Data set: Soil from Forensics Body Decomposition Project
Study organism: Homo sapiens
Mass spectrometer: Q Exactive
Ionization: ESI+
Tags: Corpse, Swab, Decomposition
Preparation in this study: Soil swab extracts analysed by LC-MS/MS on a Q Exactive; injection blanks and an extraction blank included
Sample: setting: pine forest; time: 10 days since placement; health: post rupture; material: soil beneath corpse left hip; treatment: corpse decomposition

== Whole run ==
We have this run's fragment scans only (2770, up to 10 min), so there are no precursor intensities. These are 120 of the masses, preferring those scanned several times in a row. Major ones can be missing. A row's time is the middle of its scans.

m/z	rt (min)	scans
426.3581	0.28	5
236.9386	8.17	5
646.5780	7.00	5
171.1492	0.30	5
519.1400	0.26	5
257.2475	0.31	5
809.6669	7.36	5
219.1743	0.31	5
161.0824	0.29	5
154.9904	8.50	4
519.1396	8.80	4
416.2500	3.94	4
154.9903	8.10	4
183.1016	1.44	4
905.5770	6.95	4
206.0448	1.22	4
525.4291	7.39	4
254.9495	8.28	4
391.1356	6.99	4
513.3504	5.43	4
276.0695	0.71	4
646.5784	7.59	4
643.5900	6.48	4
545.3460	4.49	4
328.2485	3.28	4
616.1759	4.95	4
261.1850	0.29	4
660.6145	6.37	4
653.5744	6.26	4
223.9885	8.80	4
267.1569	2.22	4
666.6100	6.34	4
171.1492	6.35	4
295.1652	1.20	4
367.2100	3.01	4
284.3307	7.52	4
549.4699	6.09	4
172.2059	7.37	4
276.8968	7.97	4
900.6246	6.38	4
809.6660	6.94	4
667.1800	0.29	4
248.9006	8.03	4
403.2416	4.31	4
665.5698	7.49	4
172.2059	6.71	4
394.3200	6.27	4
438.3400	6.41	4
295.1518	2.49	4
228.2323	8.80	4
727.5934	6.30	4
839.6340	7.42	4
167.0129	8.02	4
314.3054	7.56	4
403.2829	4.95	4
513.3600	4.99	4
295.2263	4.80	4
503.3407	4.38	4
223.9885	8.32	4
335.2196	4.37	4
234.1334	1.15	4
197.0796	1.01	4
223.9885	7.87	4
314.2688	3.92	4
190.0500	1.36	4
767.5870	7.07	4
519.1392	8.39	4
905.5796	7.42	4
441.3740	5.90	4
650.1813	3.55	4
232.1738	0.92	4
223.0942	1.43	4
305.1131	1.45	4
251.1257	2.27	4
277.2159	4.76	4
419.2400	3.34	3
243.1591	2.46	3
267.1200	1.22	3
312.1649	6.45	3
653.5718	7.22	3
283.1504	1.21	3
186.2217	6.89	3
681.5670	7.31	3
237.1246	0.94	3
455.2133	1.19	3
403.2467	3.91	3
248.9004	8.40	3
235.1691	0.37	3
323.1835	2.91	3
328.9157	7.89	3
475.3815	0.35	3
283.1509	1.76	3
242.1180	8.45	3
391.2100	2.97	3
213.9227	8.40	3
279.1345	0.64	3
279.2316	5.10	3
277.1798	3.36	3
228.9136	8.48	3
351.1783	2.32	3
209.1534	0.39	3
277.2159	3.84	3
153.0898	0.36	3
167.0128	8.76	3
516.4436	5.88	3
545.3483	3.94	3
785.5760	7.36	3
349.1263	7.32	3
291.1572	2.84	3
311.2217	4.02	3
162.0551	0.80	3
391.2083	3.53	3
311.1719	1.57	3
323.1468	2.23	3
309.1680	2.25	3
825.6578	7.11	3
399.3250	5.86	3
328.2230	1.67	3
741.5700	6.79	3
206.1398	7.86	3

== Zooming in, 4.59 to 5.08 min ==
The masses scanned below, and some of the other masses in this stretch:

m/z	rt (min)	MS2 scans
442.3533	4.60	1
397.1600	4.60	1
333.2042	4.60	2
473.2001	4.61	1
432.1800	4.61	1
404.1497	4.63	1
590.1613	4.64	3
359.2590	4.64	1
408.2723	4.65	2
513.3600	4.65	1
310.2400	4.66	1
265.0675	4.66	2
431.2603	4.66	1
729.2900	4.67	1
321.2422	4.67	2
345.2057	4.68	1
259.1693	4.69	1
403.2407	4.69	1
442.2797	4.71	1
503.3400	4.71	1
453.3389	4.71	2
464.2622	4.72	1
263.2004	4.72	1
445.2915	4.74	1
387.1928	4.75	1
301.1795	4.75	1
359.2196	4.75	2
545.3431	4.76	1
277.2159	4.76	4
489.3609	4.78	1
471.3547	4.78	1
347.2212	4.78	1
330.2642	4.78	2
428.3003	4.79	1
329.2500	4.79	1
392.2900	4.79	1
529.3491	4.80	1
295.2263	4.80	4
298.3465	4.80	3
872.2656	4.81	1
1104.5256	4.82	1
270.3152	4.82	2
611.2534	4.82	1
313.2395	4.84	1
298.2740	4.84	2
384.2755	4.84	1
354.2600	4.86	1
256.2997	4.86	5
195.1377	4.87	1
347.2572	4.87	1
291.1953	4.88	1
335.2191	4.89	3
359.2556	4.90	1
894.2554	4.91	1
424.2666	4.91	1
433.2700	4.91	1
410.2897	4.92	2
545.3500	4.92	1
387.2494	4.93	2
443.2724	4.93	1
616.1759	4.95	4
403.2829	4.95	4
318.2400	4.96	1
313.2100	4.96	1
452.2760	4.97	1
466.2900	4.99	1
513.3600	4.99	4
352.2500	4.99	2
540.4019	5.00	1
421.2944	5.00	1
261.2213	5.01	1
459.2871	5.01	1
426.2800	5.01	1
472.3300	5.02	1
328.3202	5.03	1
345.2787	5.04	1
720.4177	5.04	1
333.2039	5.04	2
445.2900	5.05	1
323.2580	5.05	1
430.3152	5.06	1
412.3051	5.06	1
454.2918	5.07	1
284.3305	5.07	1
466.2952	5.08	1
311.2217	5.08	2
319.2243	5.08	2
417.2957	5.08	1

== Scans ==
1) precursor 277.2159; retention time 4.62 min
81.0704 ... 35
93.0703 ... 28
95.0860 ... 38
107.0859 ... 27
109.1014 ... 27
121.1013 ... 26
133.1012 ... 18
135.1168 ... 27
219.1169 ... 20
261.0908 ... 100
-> Ion formula C18H29O2+; adduct and structure open.
Peak assignments: 109.1014 = C8H13+ | 107.0859 = C8H11+ | 95.0860 = C7H11+ | 93.0703 = C7H9+ | 81.0704 = C6H9+

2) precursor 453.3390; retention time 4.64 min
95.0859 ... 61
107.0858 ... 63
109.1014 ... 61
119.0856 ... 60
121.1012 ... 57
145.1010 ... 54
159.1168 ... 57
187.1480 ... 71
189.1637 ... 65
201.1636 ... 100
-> Ion formula C30H45O3+; adduct and structure open. Likely class: Prenol lipids.
Peak assignments: 201.1636 = C15H21+ | 189.1637 = C14H21+ | 187.1480 = C14H19+ | 119.0856 = C9H11+ | 109.1014 = C8H13+ | 107.0858 = C8H11+ | 95.0859 = C7H11+

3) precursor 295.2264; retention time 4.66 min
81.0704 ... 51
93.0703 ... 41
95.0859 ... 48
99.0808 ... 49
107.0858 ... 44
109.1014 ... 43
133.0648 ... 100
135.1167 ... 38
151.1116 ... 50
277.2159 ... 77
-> Ion C18H31O3+, likely [M+H]+ of C18H30O3; structure open.
Peak assignments: 277.2159 = C18H29O2+ | 151.1116 = C10H15O+ | 133.0648 = C9H9O+ | 109.1014 = C8H13+ | 107.0858 = C8H11+ | 99.0808 = C6H11O+ | 95.0859 = C7H11+ | 93.0703 = C7H9+ | 81.0704 = C6H9+

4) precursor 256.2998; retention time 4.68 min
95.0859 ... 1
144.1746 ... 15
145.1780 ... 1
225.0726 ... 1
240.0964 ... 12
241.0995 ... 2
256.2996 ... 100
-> Ion formula C17H38N+; adduct and structure open.

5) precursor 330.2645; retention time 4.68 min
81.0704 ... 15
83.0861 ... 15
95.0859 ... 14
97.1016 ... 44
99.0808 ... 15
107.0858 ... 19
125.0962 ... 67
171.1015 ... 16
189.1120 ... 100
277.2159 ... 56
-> Ion C18H36NO4+, likely [M+NH4]+ of C18H32O4; structure open. Likely class: Fatty Acyls.
Peak assignments: 277.2159 = C18H29O2+ | 189.1120 = C9H17O4+ | 171.1015 = C9H15O3+ | 125.0962 = C8H13O+ | 107.0858 = C8H11+ | 99.0808 = C6H11O+ | 97.1016 = C7H13+ | 95.0859 = C7H11+ | 83.0861 = C6H11+ | 81.0704 = C6H9+

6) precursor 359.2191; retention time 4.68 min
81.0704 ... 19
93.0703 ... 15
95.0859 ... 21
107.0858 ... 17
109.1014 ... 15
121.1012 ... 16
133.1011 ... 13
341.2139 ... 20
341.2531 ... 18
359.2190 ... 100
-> Level 3: related to the [M+H-H2O]+ ion of Androsterone, CC12CCC3C(CCC4CC(O)CCC43C)C1CCC2=O, with +C3H2O3 (+86.0004 Da). That gives C22H31O4+. Treat the relationship as a lead only.
Peak assignments: 359.2190 = precursor | 341.2139 = C22H29O3+ | 109.1014 = C8H13+ | 107.0858 = C8H11+ | 95.0859 = C7H11+ | 93.0703 = C7H9+ | 81.0704 = C6H9+

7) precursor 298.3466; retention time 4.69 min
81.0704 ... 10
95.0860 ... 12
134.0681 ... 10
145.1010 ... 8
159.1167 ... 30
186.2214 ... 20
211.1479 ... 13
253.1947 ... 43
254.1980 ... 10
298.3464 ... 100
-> Ion formula C20H44N+; adduct and structure open.

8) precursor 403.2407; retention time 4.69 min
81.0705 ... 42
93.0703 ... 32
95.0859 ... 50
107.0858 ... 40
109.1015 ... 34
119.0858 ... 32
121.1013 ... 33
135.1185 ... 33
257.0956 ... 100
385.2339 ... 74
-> By mass alone: 119.0858 C9H11+, 109.1015 C8H13+, 107.0858 C8H11+, 95.0859 C7H11+, 93.0703 C7H9+, 81.0705 C6H9+. No confident formula. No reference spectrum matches.

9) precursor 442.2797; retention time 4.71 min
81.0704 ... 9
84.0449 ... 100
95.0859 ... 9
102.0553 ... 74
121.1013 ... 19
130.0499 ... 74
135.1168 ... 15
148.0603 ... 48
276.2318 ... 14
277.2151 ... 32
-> Ion C23H40NO7+, likely [M+H]+ of C23H39NO7; structure open. Likely class: Carboxylic acids and derivatives.
Peak assignments: 277.2151 = C18H29O2+ | 276.2318 = C18H30NO+ | 148.0603 = C5H10NO4+ | 130.0499 = C5H8NO3+ | 102.0553 = C4H8NO2+ | 95.0859 = C7H11+ | 84.0449 = C4H6NO+ | 81.0704 = C6H9+

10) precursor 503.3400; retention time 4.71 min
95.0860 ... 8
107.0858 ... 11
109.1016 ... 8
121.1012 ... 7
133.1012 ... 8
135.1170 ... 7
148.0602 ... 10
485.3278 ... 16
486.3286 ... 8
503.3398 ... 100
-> By mass alone: 109.1016 C8H13+, 107.0858 C8H11+, 95.0860 C7H11+. No confident formula. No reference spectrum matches.

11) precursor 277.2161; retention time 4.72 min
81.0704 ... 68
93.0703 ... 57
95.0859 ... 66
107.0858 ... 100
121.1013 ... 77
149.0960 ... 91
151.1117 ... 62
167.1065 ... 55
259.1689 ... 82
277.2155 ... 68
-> Comes out with scan 3, and the two masses fit one molecule, C18H30O3, as [M+H]+ there and [M+H-H2O]+ here. That would make the ion C18H29O2+.
Peak assignments: 277.2155 = precursor | 167.1065 = C10H15O2+ | 151.1117 = C10H15O+ | 149.0960 = C10H13O+ | 107.0858 = C8H11+ | 95.0859 = C7H11+ | 93.0703 = C7H9+ | 81.0704 = C6H9+

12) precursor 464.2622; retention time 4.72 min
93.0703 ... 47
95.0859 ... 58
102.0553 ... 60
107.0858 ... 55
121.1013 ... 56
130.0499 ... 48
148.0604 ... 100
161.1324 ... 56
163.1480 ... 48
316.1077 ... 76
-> Appears at about the same time as scan 9, and together they fit one molecule, C23H39NO7, as [M+H]+ there and [M+Na]+ here. Without that clue: By mass alone: 163.1480 C12H19+, 161.1324 C12H17+, 130.0499 C5H8NO3+, 107.0858 C8H11+, 102.0553 C4H8NO2+, 95.0859 C7H11+, 93.0703 C7H9+. No confident formula. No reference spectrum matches.

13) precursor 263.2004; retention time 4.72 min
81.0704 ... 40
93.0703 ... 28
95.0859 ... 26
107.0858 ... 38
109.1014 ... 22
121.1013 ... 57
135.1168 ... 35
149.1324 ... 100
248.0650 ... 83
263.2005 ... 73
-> Ion formula C17H27O2+; adduct and structure open.
Peak assignments: 263.2005 = precursor | 149.1324 = C11H17+ | 109.1014 = C8H13+ | 107.0858 = C8H11+ | 95.0859 = C7H11+ | 93.0703 = C7H9+ | 81.0704 = C6H9+

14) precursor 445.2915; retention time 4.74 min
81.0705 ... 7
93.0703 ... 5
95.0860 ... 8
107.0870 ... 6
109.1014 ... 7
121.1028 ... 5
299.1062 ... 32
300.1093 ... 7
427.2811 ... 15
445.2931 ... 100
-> Losses from the precursor: H2O to 427.2811. By mass alone: 109.1014 C8H13+, 95.0860 C7H11+, 93.0703 C7H9+, 81.0705 C6H9+. No confident formula. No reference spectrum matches.

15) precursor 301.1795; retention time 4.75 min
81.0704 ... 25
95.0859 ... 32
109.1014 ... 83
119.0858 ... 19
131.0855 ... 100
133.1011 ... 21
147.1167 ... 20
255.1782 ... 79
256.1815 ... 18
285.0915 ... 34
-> By mass alone: 131.0855 C10H11+, 119.0858 C9H11+, 109.1014 C8H13+, 95.0859 C7H11+, 81.0704 C6H9+. No confident formula. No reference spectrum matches.

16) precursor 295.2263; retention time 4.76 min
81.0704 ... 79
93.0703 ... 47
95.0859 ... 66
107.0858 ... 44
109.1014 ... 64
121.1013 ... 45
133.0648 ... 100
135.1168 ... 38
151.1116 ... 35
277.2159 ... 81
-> Comes out with scan 5, and together they fit one molecule, C18H32O4, as [M+NH4]+ there and [M+H-H2O]+ here. That would make the ion C18H31O3+.
Peak assignments: 277.2159 = C18H29O2+ | 151.1116 = C10H15O+ | 133.0648 = C9H9O+ | 109.1014 = C8H13+ | 107.0858 = C8H11+ | 95.0859 = C7H11+ | 93.0703 = C7H9+ | 81.0704 = C6H9+

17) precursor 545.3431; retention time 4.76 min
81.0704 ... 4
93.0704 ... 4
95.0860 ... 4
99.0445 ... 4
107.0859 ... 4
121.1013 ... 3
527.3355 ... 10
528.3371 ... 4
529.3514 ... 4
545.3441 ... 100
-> Losses from the precursor: H2O to 527.3355. Ranked ion formulas (unconfirmed): C27H49N2O9+ 0.70. If right, neutral C27H48N2O9, [M+H]+. If C27H49N2O9+: assigned product ions: 527.3355 C27H47N2O8+, 107.0859 C8H11+, 99.0445 C5H7O2+, 95.0860 C7H11+, 93.0704 C7H9+, 81.0704 C6H9+. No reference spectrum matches.

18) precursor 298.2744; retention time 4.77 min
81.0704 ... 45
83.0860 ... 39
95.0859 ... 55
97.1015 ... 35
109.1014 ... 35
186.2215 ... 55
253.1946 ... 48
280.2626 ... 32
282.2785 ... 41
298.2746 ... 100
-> Ion formula C18H36NO2+; adduct and structure open.
Peak assignments: 298.2746 = precursor | 280.2626 = C18H34NO+ | 186.2215 = C12H28N+ | 109.1014 = C8H13+ | 97.1015 = C7H13+ | 95.0859 = C7H11+ | 83.0860 = C6H11+ | 81.0704 = C6H9+

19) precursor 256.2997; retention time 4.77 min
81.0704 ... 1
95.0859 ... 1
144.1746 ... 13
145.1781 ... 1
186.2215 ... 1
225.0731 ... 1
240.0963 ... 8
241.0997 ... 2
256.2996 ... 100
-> Ion formula C17H38N+; adduct and structure open. Likely class: Organonitrogen compounds.
Peak assignments: 256.2996 = precursor | 186.2215 = C12H28N+ | 144.1746 = C9H22N+

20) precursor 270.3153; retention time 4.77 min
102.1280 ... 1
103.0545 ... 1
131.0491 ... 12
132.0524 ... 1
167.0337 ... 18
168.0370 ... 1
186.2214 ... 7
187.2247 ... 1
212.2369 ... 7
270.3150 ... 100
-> Ion formula probably C18H40N+.

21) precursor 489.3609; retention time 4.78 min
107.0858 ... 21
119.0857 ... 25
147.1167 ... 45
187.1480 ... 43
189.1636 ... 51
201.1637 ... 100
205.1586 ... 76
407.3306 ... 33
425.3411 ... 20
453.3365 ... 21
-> euscaphic acid, CC1CCC2(C(=O)O)CCC3(C)C(=CCC4C5(C)CC(O)C(O)C(C)(C)C5CCC43C)C2C1(C)O or a close isomer (C30H48O5, [M+H]+). Likely class: Prenol lipids.
Peak assignments: 453.3365 = C30H45O3+ | 425.3411 = C29H45O2+ | 407.3306 = C29H43O+ | 205.1586 = C14H21O+ | 201.1637 = C15H21+ | 189.1636 = C14H21+ | 187.1480 = C14H19+ | 119.0857 = C9H11+ | 107.0858 = C8H11+
Candidates for C30H48O5 [M+H]+, with the chance of each: euscaphic acid, CC1CCC2(C(=O)O)CCC3(C)C(=CCC4C5(C)CC(O)C(O)C(C)(C)C5CCC43C)C2C1(C)O (0.50) | arjunic acid, CC1(C)CCC2(C(=O)O)CCC3(C)C(=CCC4C5(C)CC(O)C(O)C(C)(C)C5CCC43C)C2C1O (0.07) | CC(C(=O)O)C1(O)CCC2C3=CCC4C5(C)CC(O)C(O)C(C)(C)C5CCC4(C)C3(C)CCC21C (0.04) | CC1(C)CCC2(C(=O)O)CCC3(C)C(=CCC4C5(C)CC(O)C(O)C(C)(C)C5CCC43C)C2(O)C1 (0.04) | none of these (0.35)

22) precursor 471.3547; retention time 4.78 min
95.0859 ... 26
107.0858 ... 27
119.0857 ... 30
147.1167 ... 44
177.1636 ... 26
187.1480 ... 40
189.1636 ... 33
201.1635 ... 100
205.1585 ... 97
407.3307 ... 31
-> By mass alone: 119.0857 C9H11+, 107.0858 C8H11+, 95.0859 C7H11+. Ranked ion formulas (unconfirmed): C29H47N2O3+ 0.12. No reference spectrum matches.

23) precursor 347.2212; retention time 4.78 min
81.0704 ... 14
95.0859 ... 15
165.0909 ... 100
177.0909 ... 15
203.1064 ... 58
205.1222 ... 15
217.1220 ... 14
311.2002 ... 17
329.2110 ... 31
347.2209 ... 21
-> Ion C21H31O4+, likely [M+H]+ of C21H30O4; structure open.
Peak assignments: 347.2209 = precursor | 329.2110 = C21H29O3+ | 311.2002 = C21H27O2+ | 217.1220 = C14H17O2+ | 205.1222 = C13H17O2+ | 203.1064 = C13H15O2+ | 177.0909 = C11H13O2+ | 165.0909 = C10H13O2+ | 95.0859 = C7H11+ | 81.0704 = C6H9+
Candidates for C21H30O4 [M+H]+, with the chance of each: Cc1c(C)c2c(c(C)c1O)C=CC(C)(CCCC(C)CCC(=O)O)O2 (in silico) (0.13) | none of these (0.87)

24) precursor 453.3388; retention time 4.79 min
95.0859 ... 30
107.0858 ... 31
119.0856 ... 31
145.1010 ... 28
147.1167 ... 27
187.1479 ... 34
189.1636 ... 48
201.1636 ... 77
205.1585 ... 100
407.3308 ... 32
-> Elutes with scan 21, and the two masses fit one molecule, C30H48O5, as [M+H]+ there and [M+H-2H2O]+ here. So this ion is probably C30H45O3+.
Peak assignments: 407.3308 = C29H43O+ | 205.1585 = C14H21O+ | 201.1636 = C15H21+ | 189.1636 = C14H21+ | 187.1479 = C14H19+ | 119.0856 = C9H11+ | 107.0858 = C8H11+ | 95.0859 = C7H11+

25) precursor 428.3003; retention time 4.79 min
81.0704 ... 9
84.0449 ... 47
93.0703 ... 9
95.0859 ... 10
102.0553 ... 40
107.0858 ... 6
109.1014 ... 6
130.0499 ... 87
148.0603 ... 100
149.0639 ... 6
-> Ion C23H42NO6+, likely [M+H]+ of C23H41NO6; structure open.
Peak assignments: 148.0603 = C5H10NO4+ | 130.0499 = C5H8NO3+ | 109.1014 = C8H13+ | 107.0858 = C8H11+ | 102.0553 = C4H8NO2+ | 95.0859 = C7H11+ | 93.0703 = C7H9+ | 84.0449 = C4H6NO+ | 81.0704 = C6H9+

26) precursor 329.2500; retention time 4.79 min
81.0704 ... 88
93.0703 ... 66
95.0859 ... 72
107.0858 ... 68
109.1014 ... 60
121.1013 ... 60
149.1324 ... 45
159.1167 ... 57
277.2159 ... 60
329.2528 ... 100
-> By mass alone: 109.1014 C8H13+, 107.0858 C8H11+, 95.0859 C7H11+, 93.0703 C7H9+, 81.0704 C6H9+. Ranked ion formulas (unconfirmed): C19H37O2S+ 0.09. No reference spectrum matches.

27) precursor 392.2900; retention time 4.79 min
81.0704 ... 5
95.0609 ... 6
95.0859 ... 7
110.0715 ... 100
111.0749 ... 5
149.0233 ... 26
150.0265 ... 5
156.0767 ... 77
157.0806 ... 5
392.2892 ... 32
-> Ion formula probably C22H38N3O3+.
Peak assignments: 392.2892 = precursor | 156.0767 = C6H10N3O2+ | 149.0233 = C8H5O3+ | 110.0715 = C5H8N3+ | 95.0859 = C7H11+ | 95.0609 = C5H7N2+ | 81.0704 = C6H9+

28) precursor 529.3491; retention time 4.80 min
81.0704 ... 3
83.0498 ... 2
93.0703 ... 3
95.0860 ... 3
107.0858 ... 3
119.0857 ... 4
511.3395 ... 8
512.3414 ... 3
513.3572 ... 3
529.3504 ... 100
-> Losses from the precursor: H2O to 511.3395. Ranked ion formulas (unconfirmed): C27H49N2O8+ 0.53. If right, neutral C27H48N2O8, [M+H]+. If C27H49N2O8+: assigned product ions: 511.3395 C27H47N2O7+, 119.0857 C9H11+, 107.0858 C8H11+, 95.0860 C7H11+, 93.0703 C7H9+, 83.0498 C5H7O+, 81.0704 C6H9+. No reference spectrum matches.

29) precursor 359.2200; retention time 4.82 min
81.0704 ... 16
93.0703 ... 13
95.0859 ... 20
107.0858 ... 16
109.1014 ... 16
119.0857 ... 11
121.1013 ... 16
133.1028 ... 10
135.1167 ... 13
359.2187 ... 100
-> By mass alone: 119.0857 C9H11+, 109.1014 C8H13+, 107.0858 C8H11+, 95.0859 C7H11+, 93.0703 C7H9+, 81.0704 C6H9+. No confident formula. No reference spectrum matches.

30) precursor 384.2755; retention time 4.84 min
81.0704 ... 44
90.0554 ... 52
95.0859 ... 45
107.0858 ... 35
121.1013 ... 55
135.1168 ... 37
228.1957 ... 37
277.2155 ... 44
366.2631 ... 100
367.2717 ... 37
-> Ion C21H38NO5+, likely [M+H]+ of C21H37NO5; structure open.
Peak assignments: 367.2717 = C21H37NO4+• | 366.2631 = C21H36NO4+ | 277.2155 = C18H29O2+ | 228.1957 = C13H26NO2+ | 107.0858 = C8H11+ | 95.0859 = C7H11+ | 90.0554 = C3H8NO2+ | 81.0704 = C6H9+

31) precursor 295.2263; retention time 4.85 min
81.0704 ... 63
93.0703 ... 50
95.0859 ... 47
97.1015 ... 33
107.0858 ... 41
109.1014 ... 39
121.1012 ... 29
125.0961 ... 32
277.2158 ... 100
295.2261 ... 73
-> Appears at about the same time as scan 5, and together they fit one molecule, C18H32O4, as [M+NH4]+ there and [M+H-H2O]+ here. So this ion is probably C18H31O3+.
Peak assignments: 295.2261 = precursor | 277.2158 = C18H29O2+ | 125.0961 = C8H13O+ | 109.1014 = C8H13+ | 107.0858 = C8H11+ | 97.1015 = C7H13+ | 95.0859 = C7H11+ | 93.0703 = C7H9+ | 81.0704 = C6H9+

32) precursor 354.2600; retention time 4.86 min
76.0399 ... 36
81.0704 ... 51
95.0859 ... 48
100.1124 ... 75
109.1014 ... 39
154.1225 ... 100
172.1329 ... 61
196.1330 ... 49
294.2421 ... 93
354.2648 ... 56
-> By mass alone: 109.1014 C8H13+, 100.1124 C6H14N+, 95.0859 C7H11+, 81.0704 C6H9+, 76.0399 C2H6NO2+. No confident formula. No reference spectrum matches.

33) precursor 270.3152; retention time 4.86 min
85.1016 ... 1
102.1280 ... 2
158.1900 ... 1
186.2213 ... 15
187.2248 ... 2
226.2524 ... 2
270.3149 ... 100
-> Ion formula C18H40N+; adduct and structure open.
Peak assignments: 270.3149 = precursor | 226.2524 = C15H32N+ | 186.2213 = C12H28N+ | 158.1900 = C10H24N+ | 102.1280 = C6H16N+ | 85.1016 = C6H13+

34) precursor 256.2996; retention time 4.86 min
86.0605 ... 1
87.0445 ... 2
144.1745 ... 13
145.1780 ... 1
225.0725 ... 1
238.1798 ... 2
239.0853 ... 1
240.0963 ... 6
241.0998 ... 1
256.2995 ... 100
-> Ion formula C17H38N+; adduct and structure open. Likely class: Organonitrogen compounds.
Peak assignments: 256.2995 = precursor | 144.1745 = C9H22N+

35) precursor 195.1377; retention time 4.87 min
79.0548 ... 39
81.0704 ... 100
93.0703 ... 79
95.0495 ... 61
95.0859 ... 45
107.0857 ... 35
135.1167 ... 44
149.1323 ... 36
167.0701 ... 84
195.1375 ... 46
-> Ion formula C12H19O2+; adduct and structure open.
Peak assignments: 195.1375 = precursor | 149.1323 = C11H17+ | 107.0857 = C8H11+ | 95.0859 = C7H11+ | 95.0495 = C6H7O+ | 93.0703 = C7H9+ | 81.0704 = C6H9+ | 79.0548 = C6H7+

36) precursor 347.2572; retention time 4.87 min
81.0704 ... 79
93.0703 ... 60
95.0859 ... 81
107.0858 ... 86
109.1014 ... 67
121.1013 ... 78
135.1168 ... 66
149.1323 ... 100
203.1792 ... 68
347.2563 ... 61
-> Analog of FA 18:4; mass difference +70.0419, +C4H6O. Likely C22H34O3, observed as [M+H]+. The formula is firmer than the structure.
Peak assignments: 347.2563 = precursor | 149.1323 = C11H17+ | 109.1014 = C8H13+ | 107.0858 = C8H11+ | 95.0859 = C7H11+ | 93.0703 = C7H9+ | 81.0704 = C6H9+

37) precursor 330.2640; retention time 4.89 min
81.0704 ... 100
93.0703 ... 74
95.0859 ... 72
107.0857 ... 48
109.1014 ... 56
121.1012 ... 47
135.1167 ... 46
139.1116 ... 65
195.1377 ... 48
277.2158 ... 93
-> Ion C18H36NO4+, likely [M+NH4]+ of C18H32O4; structure open.
Peak assignments: 277.2158 = C18H29O2+ | 139.1116 = C9H15O+ | 109.1014 = C8H13+ | 107.0857 = C8H11+ | 95.0859 = C7H11+ | 93.0703 = C7H9+ | 81.0704 = C6H9+

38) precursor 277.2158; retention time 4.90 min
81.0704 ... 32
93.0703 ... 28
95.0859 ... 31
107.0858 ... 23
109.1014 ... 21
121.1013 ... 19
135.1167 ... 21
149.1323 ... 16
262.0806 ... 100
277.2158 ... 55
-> This mass peaks at the same time as that of scan 3, and together they fit one molecule, C18H30O3, as [M+H]+ there and [M+H-H2O]+ here. So this ion is probably C18H29O2+.
Peak assignments: 277.2158 = precursor | 149.1323 = C11H17+ | 109.1014 = C8H13+ | 107.0858 = C8H11+ | 95.0859 = C7H11+ | 93.0703 = C7H9+ | 81.0704 = C6H9+

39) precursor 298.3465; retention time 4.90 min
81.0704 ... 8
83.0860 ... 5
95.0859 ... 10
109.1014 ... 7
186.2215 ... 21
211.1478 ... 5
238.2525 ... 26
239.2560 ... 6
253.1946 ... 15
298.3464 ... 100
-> Ion formula C20H44N+; adduct and structure open.

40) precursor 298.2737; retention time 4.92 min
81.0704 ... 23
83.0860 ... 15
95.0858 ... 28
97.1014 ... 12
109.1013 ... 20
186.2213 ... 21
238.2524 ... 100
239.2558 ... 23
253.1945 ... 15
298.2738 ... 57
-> Ion formula C18H36NO2+; adduct and structure open.
Peak assignments: 298.2738 = precursor | 238.2524 = C16H32N+ | 186.2213 = C12H28N+ | 109.1013 = C8H13+ | 97.1014 = C7H13+ | 95.0858 = C7H11+ | 83.0860 = C6H11+ | 81.0704 = C6H9+

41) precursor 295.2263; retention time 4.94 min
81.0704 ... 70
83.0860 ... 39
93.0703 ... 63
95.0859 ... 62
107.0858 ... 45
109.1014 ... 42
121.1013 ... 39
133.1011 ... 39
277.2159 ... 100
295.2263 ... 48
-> This mass peaks at the same time as that of scan 5, and the two masses fit one molecule, C18H32O4, as [M+NH4]+ there and [M+H-H2O]+ here. The ion is then C18H31O3+.
Peak assignments: 295.2263 = precursor | 277.2159 = C18H29O2+ | 109.1014 = C8H13+ | 107.0858 = C8H11+ | 95.0859 = C7H11+ | 93.0703 = C7H9+ | 83.0860 = C6H11+ | 81.0704 = C6H9+

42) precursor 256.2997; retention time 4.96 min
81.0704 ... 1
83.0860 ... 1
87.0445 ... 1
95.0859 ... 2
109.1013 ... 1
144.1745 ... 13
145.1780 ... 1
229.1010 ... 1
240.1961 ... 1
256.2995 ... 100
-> Ion formula C17H38N+; adduct and structure open. Likely class: Organonitrogen compounds.
Peak assignments: 256.2995 = precursor | 144.1745 = C9H22N+ | 83.0860 = C6H11+

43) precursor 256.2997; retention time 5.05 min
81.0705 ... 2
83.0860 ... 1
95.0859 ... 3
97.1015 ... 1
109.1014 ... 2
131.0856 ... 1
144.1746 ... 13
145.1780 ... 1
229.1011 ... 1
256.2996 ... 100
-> Ion formula C17H38N+; adduct and structure open. Likely class: Organonitrogen compounds.
Peak assignments: 256.2996 = precursor | 144.1746 = C9H22N+ | 97.1015 = C7H13+ | 83.0860 = C6H11+

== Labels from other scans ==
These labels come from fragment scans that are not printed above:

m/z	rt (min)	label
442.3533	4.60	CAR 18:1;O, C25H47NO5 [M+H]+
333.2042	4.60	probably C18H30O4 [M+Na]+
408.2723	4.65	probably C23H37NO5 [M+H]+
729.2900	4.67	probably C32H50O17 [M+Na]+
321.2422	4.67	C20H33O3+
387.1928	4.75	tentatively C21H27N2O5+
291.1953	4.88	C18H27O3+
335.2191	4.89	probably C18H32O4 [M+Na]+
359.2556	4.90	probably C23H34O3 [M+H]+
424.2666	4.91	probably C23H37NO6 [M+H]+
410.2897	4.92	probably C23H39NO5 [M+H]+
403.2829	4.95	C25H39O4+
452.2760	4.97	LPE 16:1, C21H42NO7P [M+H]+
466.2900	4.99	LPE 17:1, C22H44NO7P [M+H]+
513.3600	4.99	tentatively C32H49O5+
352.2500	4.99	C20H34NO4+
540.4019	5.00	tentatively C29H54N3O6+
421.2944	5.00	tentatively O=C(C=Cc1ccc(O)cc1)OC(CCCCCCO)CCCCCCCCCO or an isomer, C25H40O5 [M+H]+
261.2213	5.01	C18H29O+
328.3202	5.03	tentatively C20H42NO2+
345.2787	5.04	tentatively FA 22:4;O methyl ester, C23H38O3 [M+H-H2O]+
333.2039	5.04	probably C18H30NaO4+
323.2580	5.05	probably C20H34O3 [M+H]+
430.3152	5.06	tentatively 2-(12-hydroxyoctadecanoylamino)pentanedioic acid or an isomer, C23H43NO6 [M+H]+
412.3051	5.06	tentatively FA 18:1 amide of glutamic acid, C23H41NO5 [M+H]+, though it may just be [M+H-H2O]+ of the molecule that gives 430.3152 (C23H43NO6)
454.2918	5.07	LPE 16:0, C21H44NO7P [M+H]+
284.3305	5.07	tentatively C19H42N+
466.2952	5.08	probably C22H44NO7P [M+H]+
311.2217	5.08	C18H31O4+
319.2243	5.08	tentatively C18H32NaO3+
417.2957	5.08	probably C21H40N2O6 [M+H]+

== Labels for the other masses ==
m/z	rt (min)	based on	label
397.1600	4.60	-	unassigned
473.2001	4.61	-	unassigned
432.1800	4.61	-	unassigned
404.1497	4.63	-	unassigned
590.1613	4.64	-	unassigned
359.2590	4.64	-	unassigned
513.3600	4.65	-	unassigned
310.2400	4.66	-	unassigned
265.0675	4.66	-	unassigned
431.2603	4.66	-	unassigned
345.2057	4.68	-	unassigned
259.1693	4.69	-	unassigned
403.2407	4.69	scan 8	unassigned
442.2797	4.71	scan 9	probably C23H39NO7 [M+H]+
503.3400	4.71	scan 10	unassigned
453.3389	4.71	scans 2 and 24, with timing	probably [M+H-2H2O]+ of the molecule that gives 489.3609 (euscaphic acid or an isomer)
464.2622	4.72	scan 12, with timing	probably [M+Na]+ of the molecule that gives 442.2797 (C23H39NO7)
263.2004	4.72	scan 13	C17H27O2+
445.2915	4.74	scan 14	unassigned
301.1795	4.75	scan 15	unassigned
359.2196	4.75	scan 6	C22H31O4+
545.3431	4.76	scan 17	unassigned
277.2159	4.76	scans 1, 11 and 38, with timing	probably [M+H-H2O]+ of the molecule that gives 295.2263 (C18H30O3)
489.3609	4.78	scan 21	euscaphic acid or an isomer, C30H48O5 [M+H]+
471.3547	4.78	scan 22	unassigned
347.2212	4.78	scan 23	probably C21H30O4 [M+H]+
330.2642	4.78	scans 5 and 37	probably C18H32O4 [M+NH4]+
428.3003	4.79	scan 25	probably C23H41NO6 [M+H]+
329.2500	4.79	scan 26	unassigned
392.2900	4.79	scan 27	tentatively C22H38N3O3+
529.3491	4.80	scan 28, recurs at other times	unassigned (perhaps background, or a peak's tail)
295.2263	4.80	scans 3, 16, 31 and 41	probably C18H30O3 [M+H]+
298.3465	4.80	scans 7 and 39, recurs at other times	probably C20H44N+ (perhaps background, or a peak's tail)
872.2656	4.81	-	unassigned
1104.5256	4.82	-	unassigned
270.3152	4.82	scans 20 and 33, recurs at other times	tentatively C18H40N+ (perhaps background, or a peak's tail)
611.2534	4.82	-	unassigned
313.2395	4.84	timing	probably [M+H]+ of the molecule that gives 330.2642 (C18H32O4)
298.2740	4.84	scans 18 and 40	C18H36NO2+
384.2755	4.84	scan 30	probably C21H37NO5 [M+H]+
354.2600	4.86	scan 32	unassigned
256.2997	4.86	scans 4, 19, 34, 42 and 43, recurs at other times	probably C17H38N+ (perhaps background, or a peak's tail)
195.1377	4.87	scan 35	C12H19O2+
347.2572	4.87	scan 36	probably C22H34O3 [M+H]+
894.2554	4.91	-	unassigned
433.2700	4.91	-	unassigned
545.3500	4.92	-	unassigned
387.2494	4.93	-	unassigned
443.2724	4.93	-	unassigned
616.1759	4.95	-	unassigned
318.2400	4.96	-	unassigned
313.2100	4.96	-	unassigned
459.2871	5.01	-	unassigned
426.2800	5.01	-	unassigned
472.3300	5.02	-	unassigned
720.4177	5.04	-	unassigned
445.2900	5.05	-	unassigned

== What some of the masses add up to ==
- At 4.71 min, 2 masses probably come from one molecule, C23H39NO7: 442.2797 [M+H]+ and 464.2622 [M+Na]+.
- At 4.78 min, 2 masses probably come from one molecule, euscaphic acid or an isomer (C30H48O5): 489.3609 [M+H]+ and 453.3389 [M+H-2H2O]+.
- At 4.78 min, 2 masses probably come from one molecule, C18H32O4: 330.2642 [M+NH4]+ and 313.2395 [M+H]+.
- At 4.80 min, 2 masses probably come from one molecule, C18H30O3: 295.2263 [M+H]+ and 277.2159 [M+H-H2O]+.